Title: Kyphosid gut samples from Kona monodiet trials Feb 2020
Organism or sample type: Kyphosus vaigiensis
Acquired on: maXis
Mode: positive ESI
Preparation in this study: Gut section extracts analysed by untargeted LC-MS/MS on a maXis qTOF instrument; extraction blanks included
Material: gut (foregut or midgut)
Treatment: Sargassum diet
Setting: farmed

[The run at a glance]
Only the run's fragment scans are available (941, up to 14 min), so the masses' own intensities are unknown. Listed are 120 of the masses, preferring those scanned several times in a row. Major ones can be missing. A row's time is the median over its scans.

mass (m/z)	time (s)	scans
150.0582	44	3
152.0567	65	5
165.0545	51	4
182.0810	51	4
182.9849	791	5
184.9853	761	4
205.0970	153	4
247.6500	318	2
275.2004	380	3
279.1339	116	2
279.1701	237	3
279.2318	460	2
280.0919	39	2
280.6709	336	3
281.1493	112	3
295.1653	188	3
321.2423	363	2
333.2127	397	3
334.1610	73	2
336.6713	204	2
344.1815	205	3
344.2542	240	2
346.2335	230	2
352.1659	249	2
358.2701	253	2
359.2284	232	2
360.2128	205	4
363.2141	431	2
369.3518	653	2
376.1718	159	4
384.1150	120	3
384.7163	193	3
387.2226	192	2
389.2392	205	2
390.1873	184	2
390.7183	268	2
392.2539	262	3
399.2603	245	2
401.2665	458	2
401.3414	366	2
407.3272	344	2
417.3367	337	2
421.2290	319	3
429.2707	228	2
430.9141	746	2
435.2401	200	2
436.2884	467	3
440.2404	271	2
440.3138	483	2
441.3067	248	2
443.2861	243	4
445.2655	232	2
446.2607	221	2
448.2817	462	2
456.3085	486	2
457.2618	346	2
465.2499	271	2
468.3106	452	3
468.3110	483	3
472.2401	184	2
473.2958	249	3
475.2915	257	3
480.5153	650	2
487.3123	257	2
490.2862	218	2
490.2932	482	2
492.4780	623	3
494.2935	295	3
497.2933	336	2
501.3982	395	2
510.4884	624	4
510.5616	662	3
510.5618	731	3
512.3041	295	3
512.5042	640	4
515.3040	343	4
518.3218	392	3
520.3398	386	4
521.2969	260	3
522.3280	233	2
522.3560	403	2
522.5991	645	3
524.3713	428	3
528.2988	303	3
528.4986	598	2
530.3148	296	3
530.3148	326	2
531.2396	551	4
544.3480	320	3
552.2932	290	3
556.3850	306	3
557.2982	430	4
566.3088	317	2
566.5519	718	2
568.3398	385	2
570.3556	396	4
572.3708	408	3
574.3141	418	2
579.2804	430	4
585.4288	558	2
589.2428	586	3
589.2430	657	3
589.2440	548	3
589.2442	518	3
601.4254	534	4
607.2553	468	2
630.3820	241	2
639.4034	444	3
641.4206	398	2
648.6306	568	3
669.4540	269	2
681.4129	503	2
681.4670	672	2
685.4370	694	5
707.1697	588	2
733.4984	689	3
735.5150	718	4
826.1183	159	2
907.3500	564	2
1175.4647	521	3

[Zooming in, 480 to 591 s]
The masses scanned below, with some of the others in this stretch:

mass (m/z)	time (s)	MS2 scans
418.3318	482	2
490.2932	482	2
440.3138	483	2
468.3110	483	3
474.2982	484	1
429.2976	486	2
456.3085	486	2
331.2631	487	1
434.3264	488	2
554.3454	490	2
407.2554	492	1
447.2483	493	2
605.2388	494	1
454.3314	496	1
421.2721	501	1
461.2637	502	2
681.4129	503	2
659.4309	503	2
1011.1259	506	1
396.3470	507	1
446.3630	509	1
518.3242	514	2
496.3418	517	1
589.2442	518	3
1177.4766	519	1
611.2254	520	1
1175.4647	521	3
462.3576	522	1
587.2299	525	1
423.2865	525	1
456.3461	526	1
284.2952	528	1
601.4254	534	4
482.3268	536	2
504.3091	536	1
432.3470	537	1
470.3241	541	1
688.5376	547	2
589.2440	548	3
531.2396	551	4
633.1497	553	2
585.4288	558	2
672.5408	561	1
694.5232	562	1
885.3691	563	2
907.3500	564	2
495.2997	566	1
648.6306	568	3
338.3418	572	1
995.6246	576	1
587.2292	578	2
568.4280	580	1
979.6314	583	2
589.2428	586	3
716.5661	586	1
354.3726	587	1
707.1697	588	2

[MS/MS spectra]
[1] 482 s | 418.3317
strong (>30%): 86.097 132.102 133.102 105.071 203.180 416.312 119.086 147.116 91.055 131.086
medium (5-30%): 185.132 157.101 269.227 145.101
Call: Ion C26H44NO3+, likely [M+H]+ of C26H43NO3; structure open.
Peak formulas, by exact mass:
269.227: C20H29+
203.180: C15H23+
185.132: C14H17+
157.101: C12H13+
147.116: C11H15+
145.101: C11H13+
133.102: C10H13+
132.102: C6H14NO2+
131.086: C10H11+
119.086: C9H11+
105.071: C8H9+
91.055: C7H7+
86.097: C5H12N+

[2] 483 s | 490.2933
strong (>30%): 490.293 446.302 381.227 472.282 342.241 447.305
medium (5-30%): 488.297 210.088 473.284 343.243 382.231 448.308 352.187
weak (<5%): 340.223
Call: Tentative composition C29H41NNaO4+. This ion alone may not settle the call.
Peak formulas, by exact mass:
490.293: C29H41NNaO4+ precursor
472.282: C29H39NNaO3+ (loss of H2O)
446.302: C28H41NNaO2+ (loss of CO2)
381.227: C22H32NNaO3+•
342.241: C20H33NNaO2+
210.088: C12H13NNaO+

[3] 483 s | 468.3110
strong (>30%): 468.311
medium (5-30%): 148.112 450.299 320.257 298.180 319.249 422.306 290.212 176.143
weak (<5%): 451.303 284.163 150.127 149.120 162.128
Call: Tentative composition C29H42NO4+.
Peak formulas, by exact mass:
468.311: C29H42NO4+ precursor
450.299: C29H40NO3+ (loss of H2O)
422.306: C28H40NO2+ (loss of CH2O2)
298.180: C19H24NO2+
290.212: C18H28NO2+
176.143: C12H18N+
162.128: C11H16N+
150.127: C10H16N+
149.120: C10H15N+•
148.112: C10H14N+

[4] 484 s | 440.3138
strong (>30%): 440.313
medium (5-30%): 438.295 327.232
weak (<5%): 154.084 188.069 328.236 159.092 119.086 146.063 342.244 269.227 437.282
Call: Comes out with scan 1, and together they fit one molecule, C26H43NO3, as [M+H]+ there and [M+Na]+ here. The ion is then C26H43NNaO3+.

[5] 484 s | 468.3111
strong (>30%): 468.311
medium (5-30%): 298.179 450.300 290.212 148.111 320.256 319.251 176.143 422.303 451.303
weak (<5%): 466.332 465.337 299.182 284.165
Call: Tentative composition C29H42NO4+.

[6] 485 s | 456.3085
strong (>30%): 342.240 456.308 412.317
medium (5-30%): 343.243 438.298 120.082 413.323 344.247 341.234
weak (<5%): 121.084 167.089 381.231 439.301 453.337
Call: The ion is C26H43NNaO4+. This ion alone may not settle the call.
Peak formulas, by exact mass:
456.308: C26H43NNaO4+ precursor
438.298: C26H41NNaO3+ (loss of H2O)
342.240: C20H33NNaO2+

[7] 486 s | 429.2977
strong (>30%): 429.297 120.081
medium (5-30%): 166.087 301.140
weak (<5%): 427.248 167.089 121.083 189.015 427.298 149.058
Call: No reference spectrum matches. Formula: undetermined. By mass alone: 166.087 C9H12NO2+, 120.081 C8H10N+.

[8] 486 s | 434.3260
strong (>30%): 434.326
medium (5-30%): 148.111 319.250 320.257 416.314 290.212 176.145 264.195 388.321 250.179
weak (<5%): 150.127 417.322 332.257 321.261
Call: The ion is C26H44NO4+.
Peak formulas, by exact mass:
434.326: C26H44NO4+ precursor
388.321: C25H42NO2+ (loss of CH2O2)
319.250: C20H33NO2+•
290.212: C18H28NO2+
264.195: C16H26NO2+
250.179: C15H24NO2+
150.127: C10H16N+
148.111: C10H14N+

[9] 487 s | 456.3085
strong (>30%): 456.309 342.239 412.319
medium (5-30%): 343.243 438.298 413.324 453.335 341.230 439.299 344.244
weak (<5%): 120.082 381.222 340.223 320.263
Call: The ion is C26H43NNaO4+. This ion alone may not settle the call.

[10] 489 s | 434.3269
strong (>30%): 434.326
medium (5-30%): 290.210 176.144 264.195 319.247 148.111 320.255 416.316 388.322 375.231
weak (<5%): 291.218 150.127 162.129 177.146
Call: The ion is C26H44NO4+.

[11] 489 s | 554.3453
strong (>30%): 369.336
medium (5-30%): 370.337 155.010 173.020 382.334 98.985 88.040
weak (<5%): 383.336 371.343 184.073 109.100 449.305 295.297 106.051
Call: The ion is C26H53NO9P+.
Peak formulas, by exact mass:
369.336: C23H45O3+
155.010: C3H8O5P+
98.985: H4O4P+

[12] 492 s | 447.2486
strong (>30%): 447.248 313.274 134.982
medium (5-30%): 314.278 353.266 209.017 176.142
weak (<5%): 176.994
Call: Tentatively CCCCCCCCCCCCCCCC(=O)OCC(O)COP(=O)(O)OC or a related isomer (C20H41O7P, [M+Na]+).
Peak formulas, by exact mass:
447.248: C20H41NaO7P+ precursor
353.266: C19H38NaO4+ (loss of CH3O3P)
313.274: C19H37O3+
134.982: CH5NaO4P+

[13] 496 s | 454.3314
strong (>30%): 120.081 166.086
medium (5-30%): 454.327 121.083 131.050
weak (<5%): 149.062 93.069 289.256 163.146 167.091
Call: Ion C29H44NO3+, likely [M+H]+ of C29H43NO3; structure open.
Peak formulas, by exact mass:
454.327: C29H44NO3+ precursor
166.086: C9H12NO2+
131.050: C9H7O+
120.081: C8H10N+
93.069: C7H9+

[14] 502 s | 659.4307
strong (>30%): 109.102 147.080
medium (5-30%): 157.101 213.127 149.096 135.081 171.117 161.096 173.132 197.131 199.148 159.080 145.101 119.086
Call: Fucoxanthin, C42H58O6, [M+H]+, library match (level 2). SMILES CC(=O)OC1CC(C)(C)C(=C=CC(C)=CC=CC(C)=CC=CC=C(C)C=CC=C(C)C(=O)CC23OC2(C)CC(O)CC3(C)C)C(C)(O)C1.
Peak formulas, by exact mass:
213.127: C15H17O+
199.148: C15H19+
173.132: C13H17+
171.117: C13H15+
161.096: C11H13O+
159.080: C11H11O+
157.101: C12H13+
149.096: C10H13O+
147.080: C10H11O+
145.101: C11H13+
135.081: C9H11O+
119.086: C9H11+
109.102: C8H13+

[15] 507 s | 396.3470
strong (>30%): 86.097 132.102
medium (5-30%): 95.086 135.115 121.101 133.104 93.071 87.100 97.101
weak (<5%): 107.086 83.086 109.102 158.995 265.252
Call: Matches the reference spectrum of FA 18:1 amide of leucine: C24H45NO3, ion [M+H]+. The chain is known only by its carbons and double bonds.
Peak formulas, by exact mass:
265.252: C18H33O+
132.102: C6H14NO2+
121.101: C9H13+
109.102: C8H13+
107.086: C8H11+
97.101: C7H13+
95.086: C7H11+
93.071: C7H9+
86.097: C5H12N+
83.086: C6H11+

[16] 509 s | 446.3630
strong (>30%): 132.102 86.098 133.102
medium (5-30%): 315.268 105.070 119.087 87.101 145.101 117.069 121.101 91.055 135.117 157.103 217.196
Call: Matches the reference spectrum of FA 22:4 amide of leucine: C28H47NO3, ion [M+H]+.
Peak formulas, by exact mass:
315.268: C22H35O+
145.101: C11H13+
135.117: C10H15+
133.102: C10H13+
132.102: C6H14NO2+
121.101: C9H13+
119.087: C9H11+
117.069: C9H9+
105.070: C8H9+
91.055: C7H7+

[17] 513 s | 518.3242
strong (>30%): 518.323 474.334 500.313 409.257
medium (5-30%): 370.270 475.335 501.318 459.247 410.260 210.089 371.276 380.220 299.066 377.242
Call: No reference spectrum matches. Formula: undetermined. Neutral losses: H2O to 500.313, CO2 to 474.334.

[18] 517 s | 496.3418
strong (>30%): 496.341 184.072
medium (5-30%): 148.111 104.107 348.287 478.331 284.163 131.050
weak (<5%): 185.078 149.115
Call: Fragments are those of a lysophosphatidylcholine. Mass fits LPC 16:0, C24H50NO7P, as [M+H]+.
Peak formulas, by exact mass:
496.341: C24H51NO7P+ precursor
478.331: C24H49NO6P+ (loss of H2O)
284.163: C11H27NO5P+
131.050: C9H7O+
104.107: C5H14NO+

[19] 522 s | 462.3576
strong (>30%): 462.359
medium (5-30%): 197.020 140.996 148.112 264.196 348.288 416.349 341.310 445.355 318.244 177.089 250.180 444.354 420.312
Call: Tentative composition C28H48NO4+.

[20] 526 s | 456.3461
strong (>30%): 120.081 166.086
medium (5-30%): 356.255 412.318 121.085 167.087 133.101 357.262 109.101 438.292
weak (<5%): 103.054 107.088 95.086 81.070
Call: A weak lead: FA 20:2 amide of phenylalanine, C29H45NO3, [M+H]+.
Peak formulas, by exact mass:
166.086: C9H12NO2+
133.101: C10H13+
120.081: C8H10N+
109.101: C8H13+
103.054: C8H7+
95.086: C7H11+
81.070: C6H9+

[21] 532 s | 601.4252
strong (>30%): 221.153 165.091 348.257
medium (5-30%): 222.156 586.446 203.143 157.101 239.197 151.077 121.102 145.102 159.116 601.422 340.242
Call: The ion is C40H57O4+. Likely class: Prenol lipids.
Peak formulas, by exact mass:
601.422: C40H57O4+ precursor
221.153: C14H21O2+
203.143: C14H19O+
165.091: C10H13O2+
157.101: C12H13+
145.102: C11H13+
121.102: C9H13+

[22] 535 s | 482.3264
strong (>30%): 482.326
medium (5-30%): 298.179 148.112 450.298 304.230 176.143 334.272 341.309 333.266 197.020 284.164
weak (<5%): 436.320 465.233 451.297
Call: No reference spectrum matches. Formula: undetermined. Neutral losses: C2H8NO4P to 341.309. By mass alone: 148.112 C10H14N+.

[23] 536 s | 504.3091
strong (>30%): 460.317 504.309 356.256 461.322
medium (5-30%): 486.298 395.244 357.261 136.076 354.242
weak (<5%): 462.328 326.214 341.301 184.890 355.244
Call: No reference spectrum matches. Formula: undetermined. Neutral losses: H2O to 486.298. By mass alone: 136.076 C8H10NO+.

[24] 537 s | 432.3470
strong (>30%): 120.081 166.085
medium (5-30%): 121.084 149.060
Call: Likely N-Stearoyl phenylalanine, CCCCCCCCCCCCCCCCCC(=O)NC(Cc1ccccc1)C(=O)O or a close isomer (C27H45NO3, [M+H]+). Likely class: Carboxylic acids and derivatives.
Peak formulas, by exact mass:
166.085: C9H12NO2+
149.060: C9H9O2+
120.081: C8H10N+

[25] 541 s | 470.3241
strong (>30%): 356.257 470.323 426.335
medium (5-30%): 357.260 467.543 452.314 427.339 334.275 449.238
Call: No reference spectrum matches. Ranked ion formulas (unconfirmed): C22H49NO7P+ 0.74. The first would be C22H48NO7P as [M+H]+. Under C22H49NO7P+: fragment formulas: 452.314 C22H47NO6P+, 426.335 C21H49NO5P+, 356.257 C16H39NO5P+, 334.275 C21H36NO2+. Neutral losses: CO2 to 426.335.

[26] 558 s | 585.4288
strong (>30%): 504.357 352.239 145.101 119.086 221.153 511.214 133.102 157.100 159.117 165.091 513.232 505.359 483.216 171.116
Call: Tentative composition C40H57O3+.
Peak formulas, by exact mass:
352.239: C24H32O2+•
221.153: C14H21O2+
171.116: C13H15+
165.091: C10H13O2+
159.117: C12H15+
157.100: C12H13+
145.101: C11H13+
133.102: C10H13+
119.086: C9H11+
Possible structures for C40H56O3 [M+H]+ (probability):
Antheraxanthin, CC(C=CC=C(C)C=CC1=C(C)CC(O)CC1(C)C)=CC=CC=C(C)C=CC=C(C)C=CC12OC1(C)CC(O)CC2(C)C, p=14%
capsanthin, CC(C=CC=C(C)C=CC(=O)C1(C)CC(O)CC1(C)C)=CC=CC=C(C)C=CC=C(C)C=CC1=C(C)CC(O)CC1(C)C, p=8%
Flavoxanthin, CC(C=CC=C(C)C=CC1C(C)=CC(O)CC1(C)C)=CC=CC=C(C)C=CC=C(C)C1C=C2C(C)(C)CC(O)CC2(C)O1, p=4%
something else, p=74%

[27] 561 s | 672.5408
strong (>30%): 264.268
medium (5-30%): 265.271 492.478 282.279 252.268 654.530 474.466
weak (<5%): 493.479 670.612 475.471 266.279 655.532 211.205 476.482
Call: The fragments point to hexosylceramide: HexCer 18:1;O2/14:0, C38H73NO8, [M+H]+.
Peak formulas, by exact mass:
654.530: C38H72NO7+ (loss of H2O)
492.478: C32H62NO2+
474.466: C32H60NO+
282.279: C18H36NO+
264.268: C18H34N+
252.268: C17H34N+

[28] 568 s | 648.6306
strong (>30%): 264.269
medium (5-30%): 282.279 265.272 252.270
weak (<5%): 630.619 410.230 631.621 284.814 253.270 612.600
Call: Lipid: Cer 18:1;O2/24:1 (C42H81NO3, [M+H]+).
Peak formulas, by exact mass:
630.619: C42H80NO2+ (loss of H2O)
282.279: C18H36NO+
264.269: C18H34N+

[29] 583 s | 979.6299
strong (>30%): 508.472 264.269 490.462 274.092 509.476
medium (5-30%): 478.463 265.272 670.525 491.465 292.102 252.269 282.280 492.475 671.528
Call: Ion C49H91N2O17+, likely [M+H]+ of C49H90N2O17; structure open.
Peak formulas, by exact mass:
670.525: C38H72NO8+
508.472: C32H62NO3+
490.462: C32H60NO2+
478.463: C31H60NO2+
292.102: C11H18NO8+
282.280: C18H36NO+
274.092: C11H16NO7+
264.269: C18H34N+
252.269: C17H34N+

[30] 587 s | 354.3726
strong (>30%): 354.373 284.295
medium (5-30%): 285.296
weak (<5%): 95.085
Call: The ion is C23H48NO+.
Peak formulas, by exact mass:
354.373: C23H48NO+ precursor
284.295: C18H38NO+ (loss of C5H10)
95.085: C7H11+
Possible structures for C23H47NO [M+H]+ (probability):
N-pentan-3-yloctadecanamide, CCCCCCCCCCCCCCCCCC(=O)NC(CC)CC, p=13%
N-(3-methylbutan-2-yl)octadecanamide, CCCCCCCCCCCCCCCCCC(=O)NC(C)C(C)C, p=5%
amylamine-C18:0, CCCCCCCCCCCCCCCCCC(=O)NCCCCC, p=4%
N-(2-methylbutan-2-yl)octadecanamide, CCCCCCCCCCCCCCCCCC(=O)NC(C)(C)CC, p=3%
something else, p=75%

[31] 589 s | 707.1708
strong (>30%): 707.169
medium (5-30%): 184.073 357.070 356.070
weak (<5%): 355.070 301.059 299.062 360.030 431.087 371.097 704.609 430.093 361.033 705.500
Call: Likely siloxane background ion. This scan alone may not settle the call.

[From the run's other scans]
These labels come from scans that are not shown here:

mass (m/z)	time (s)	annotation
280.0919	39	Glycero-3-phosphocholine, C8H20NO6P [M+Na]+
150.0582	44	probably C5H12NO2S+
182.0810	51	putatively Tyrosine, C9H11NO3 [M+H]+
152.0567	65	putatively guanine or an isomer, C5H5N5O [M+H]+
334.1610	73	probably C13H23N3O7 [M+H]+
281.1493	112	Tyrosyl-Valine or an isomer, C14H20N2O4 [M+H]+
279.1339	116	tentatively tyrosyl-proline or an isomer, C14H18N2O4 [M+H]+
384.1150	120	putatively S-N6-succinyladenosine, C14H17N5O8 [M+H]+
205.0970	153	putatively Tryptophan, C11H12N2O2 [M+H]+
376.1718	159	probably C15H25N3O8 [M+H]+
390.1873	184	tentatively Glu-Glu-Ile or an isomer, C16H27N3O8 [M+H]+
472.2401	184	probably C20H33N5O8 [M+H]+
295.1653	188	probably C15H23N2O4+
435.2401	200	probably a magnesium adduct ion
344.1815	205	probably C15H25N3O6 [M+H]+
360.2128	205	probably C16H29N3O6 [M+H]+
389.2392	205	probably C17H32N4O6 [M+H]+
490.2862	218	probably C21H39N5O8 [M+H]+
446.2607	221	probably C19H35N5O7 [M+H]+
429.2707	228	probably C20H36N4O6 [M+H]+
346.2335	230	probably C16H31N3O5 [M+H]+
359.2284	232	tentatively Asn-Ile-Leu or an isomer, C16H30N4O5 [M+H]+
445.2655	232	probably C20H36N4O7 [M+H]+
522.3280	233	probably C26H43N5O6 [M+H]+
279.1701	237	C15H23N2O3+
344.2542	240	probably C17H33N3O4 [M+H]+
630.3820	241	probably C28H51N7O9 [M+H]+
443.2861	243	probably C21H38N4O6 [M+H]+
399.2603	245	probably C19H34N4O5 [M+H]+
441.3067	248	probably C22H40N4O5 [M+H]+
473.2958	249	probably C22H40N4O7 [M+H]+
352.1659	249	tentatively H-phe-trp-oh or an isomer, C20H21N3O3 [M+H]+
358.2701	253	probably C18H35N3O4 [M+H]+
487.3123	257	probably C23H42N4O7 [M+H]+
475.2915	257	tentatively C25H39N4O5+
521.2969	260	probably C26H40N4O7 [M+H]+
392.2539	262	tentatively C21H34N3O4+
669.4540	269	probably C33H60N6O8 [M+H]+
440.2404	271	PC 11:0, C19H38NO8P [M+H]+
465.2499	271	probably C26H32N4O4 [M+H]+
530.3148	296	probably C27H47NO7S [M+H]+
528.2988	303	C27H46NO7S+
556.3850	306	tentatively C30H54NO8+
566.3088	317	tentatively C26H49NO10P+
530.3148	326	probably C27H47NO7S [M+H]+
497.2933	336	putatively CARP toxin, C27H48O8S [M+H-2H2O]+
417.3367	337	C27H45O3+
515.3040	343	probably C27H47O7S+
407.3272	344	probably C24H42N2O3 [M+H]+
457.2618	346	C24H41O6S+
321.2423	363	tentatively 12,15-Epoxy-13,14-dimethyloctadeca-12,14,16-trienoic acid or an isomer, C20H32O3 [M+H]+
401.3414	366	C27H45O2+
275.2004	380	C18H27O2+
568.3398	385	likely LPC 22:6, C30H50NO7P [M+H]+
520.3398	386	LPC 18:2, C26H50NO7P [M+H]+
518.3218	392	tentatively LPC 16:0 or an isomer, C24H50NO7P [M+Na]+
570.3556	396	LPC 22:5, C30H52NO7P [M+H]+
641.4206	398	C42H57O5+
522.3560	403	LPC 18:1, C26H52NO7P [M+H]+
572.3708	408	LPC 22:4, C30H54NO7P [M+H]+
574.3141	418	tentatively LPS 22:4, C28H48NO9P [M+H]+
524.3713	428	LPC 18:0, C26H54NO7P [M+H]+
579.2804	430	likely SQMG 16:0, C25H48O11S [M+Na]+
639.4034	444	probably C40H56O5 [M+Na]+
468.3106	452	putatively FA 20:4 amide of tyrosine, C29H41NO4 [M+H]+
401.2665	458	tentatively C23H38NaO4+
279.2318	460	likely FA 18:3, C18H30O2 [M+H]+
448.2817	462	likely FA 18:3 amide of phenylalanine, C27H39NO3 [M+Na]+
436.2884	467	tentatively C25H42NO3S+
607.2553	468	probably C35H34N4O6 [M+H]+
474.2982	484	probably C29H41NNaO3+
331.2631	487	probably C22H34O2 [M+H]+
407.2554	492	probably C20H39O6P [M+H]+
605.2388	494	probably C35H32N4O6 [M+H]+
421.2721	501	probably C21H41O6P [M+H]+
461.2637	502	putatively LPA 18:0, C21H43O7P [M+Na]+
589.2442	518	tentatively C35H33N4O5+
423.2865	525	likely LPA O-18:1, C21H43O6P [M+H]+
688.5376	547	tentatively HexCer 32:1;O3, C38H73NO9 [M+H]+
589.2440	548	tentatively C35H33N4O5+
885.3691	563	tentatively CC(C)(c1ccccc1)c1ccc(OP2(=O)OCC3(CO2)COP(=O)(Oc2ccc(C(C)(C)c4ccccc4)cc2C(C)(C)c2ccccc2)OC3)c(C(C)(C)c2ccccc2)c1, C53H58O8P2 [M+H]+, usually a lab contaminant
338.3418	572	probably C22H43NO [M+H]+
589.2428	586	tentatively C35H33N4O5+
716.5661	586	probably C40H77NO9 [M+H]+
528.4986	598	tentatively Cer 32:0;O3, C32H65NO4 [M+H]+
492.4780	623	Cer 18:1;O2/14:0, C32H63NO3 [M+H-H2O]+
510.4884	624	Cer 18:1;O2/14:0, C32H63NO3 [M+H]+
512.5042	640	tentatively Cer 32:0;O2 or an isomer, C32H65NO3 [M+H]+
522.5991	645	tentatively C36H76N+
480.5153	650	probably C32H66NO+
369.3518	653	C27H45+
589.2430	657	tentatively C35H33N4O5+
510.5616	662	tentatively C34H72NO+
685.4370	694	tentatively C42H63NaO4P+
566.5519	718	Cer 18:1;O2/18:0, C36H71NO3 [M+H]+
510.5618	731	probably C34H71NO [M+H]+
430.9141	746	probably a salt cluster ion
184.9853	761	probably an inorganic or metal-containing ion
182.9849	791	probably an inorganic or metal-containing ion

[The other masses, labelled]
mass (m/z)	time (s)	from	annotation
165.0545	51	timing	probably [M+H-NH3]+ of the molecule that gives 182.0810 (putatively Tyrosine)
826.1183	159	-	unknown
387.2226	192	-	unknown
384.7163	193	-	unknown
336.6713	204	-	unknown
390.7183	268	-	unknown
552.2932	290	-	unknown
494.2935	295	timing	probably [M+H-2H2O]+ of the molecule that gives 530.3148 (C27H47NO7S)
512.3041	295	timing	probably [M+H-H2O]+ of the molecule that gives 530.3148 (C27H47NO7S)
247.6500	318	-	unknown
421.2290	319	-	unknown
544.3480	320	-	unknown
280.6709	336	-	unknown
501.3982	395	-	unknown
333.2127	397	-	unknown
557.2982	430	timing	probably [M+H]+ of the molecule that gives 579.2804 (likely SQMG 16:0)
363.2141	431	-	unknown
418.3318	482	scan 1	probably C26H43NO3 [M+H]+
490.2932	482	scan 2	tentatively C29H41NNaO4+
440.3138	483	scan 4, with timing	probably [M+Na]+ of the molecule that gives 418.3318 (C26H43NO3)
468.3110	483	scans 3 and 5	tentatively C29H42NO4+
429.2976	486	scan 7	unknown
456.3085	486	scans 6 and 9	probably C26H43NNaO4+
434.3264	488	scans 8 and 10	C26H44NO4+
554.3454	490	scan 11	C26H53NO9P+
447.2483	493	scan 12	tentatively CCCCCCCCCCCCCCCC(=O)OCC(O)COP(=O)(O)OC or an isomer, C20H41O7P [M+Na]+
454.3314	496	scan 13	probably C29H43NO3 [M+H]+
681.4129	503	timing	probably [M+Na]+ of the molecule that gives 659.4309 (putatively Fucoxanthin)
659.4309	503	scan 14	putatively Fucoxanthin, C42H58O6 [M+H]+
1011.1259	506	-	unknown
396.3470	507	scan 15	putatively FA 18:1 amide of leucine, C24H45NO3 [M+H]+
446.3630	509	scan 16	putatively FA 22:4 amide of leucine, C28H47NO3 [M+H]+
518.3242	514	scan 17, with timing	probably [M+Na]+ of the molecule that gives 496.3418 (LPC 16:0)
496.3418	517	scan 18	LPC 16:0, C24H50NO7P [M+H]+
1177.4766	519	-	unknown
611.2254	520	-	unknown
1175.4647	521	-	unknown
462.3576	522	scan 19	tentatively C28H48NO4+
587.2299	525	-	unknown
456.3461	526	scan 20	tentatively FA 20:2 amide of phenylalanine, C29H45NO3 [M+H]+
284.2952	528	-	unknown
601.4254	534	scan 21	C40H57O4+
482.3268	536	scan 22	unknown
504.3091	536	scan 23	unknown
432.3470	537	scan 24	likely N-Stearoyl phenylalanine or an isomer, C27H45NO3 [M+H]+
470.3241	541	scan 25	unknown
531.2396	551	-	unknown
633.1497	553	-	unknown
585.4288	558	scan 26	tentatively C40H57O3+
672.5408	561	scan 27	HexCer 18:1;O2/14:0, C38H73NO8 [M+H]+
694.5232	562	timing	probably [M+Na]+ of the molecule that gives 672.5408 (HexCer 18:1;O2/14:0)
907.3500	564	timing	probably [M+Na]+ of the molecule that gives 885.3691 (C53H58O8P2), usually a lab contaminant
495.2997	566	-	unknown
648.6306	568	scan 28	Cer 18:1;O2/24:1, C42H81NO3 [M+H]+
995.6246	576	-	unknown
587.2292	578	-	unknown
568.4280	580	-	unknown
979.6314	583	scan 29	probably C49H90N2O17 [M+H]+
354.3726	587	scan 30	C23H48NO+
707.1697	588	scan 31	probably a siloxane background ion
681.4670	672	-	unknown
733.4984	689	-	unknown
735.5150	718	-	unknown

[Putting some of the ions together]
- At 51 s, 2 masses probably come from one molecule, putatively Tyrosine (C9H11NO3): 182.0810 [M+H]+ and 165.0545 [M+H-NH3]+.
- At 296 s, 3 masses probably come from one molecule, C27H47NO7S: 530.3148 [M+H]+, 512.3041 [M+H-H2O]+ and 494.2935 [M+H-2H2O]+.
- At 430 s, 2 masses probably come from one molecule, likely SQMG 16:0 (C25H48O11S): 579.2804 [M+Na]+ and 557.2982 [M+H]+.
- At 482 s, 2 masses probably come from one molecule, C26H43NO3: 418.3318 [M+H]+ and 440.3138 [M+Na]+.
- At 503 s, 2 masses probably come from one molecule, putatively Fucoxanthin (C42H58O6): 659.4309 [M+H]+ and 681.4129 [M+Na]+.
- At 517 s, 2 masses probably come from one molecule, LPC 16:0 (C24H50NO7P): 496.3418 [M+H]+ and 518.3242 [M+Na]+.
- At 561 s, 2 masses probably come from one molecule, HexCer 18:1;O2/14:0 (C38H73NO8): 672.5408 [M+H]+ and 694.5232 [M+Na]+.
- At 563 s, 2 masses probably come from one molecule, tentatively CC(C)(c1ccccc1)c1ccc(OP2(=O)OCC3(CO2)COP(=O)(Oc2ccc(C(C)(C)c4ccccc4)cc2C(C)(C)c2ccccc2)OC3)c(C(C)(C)c2ccccc2)c1 (C53H58O8P2), usually a lab contaminant: 885.3691 [M+H]+ and 907.3500 [M+Na]+.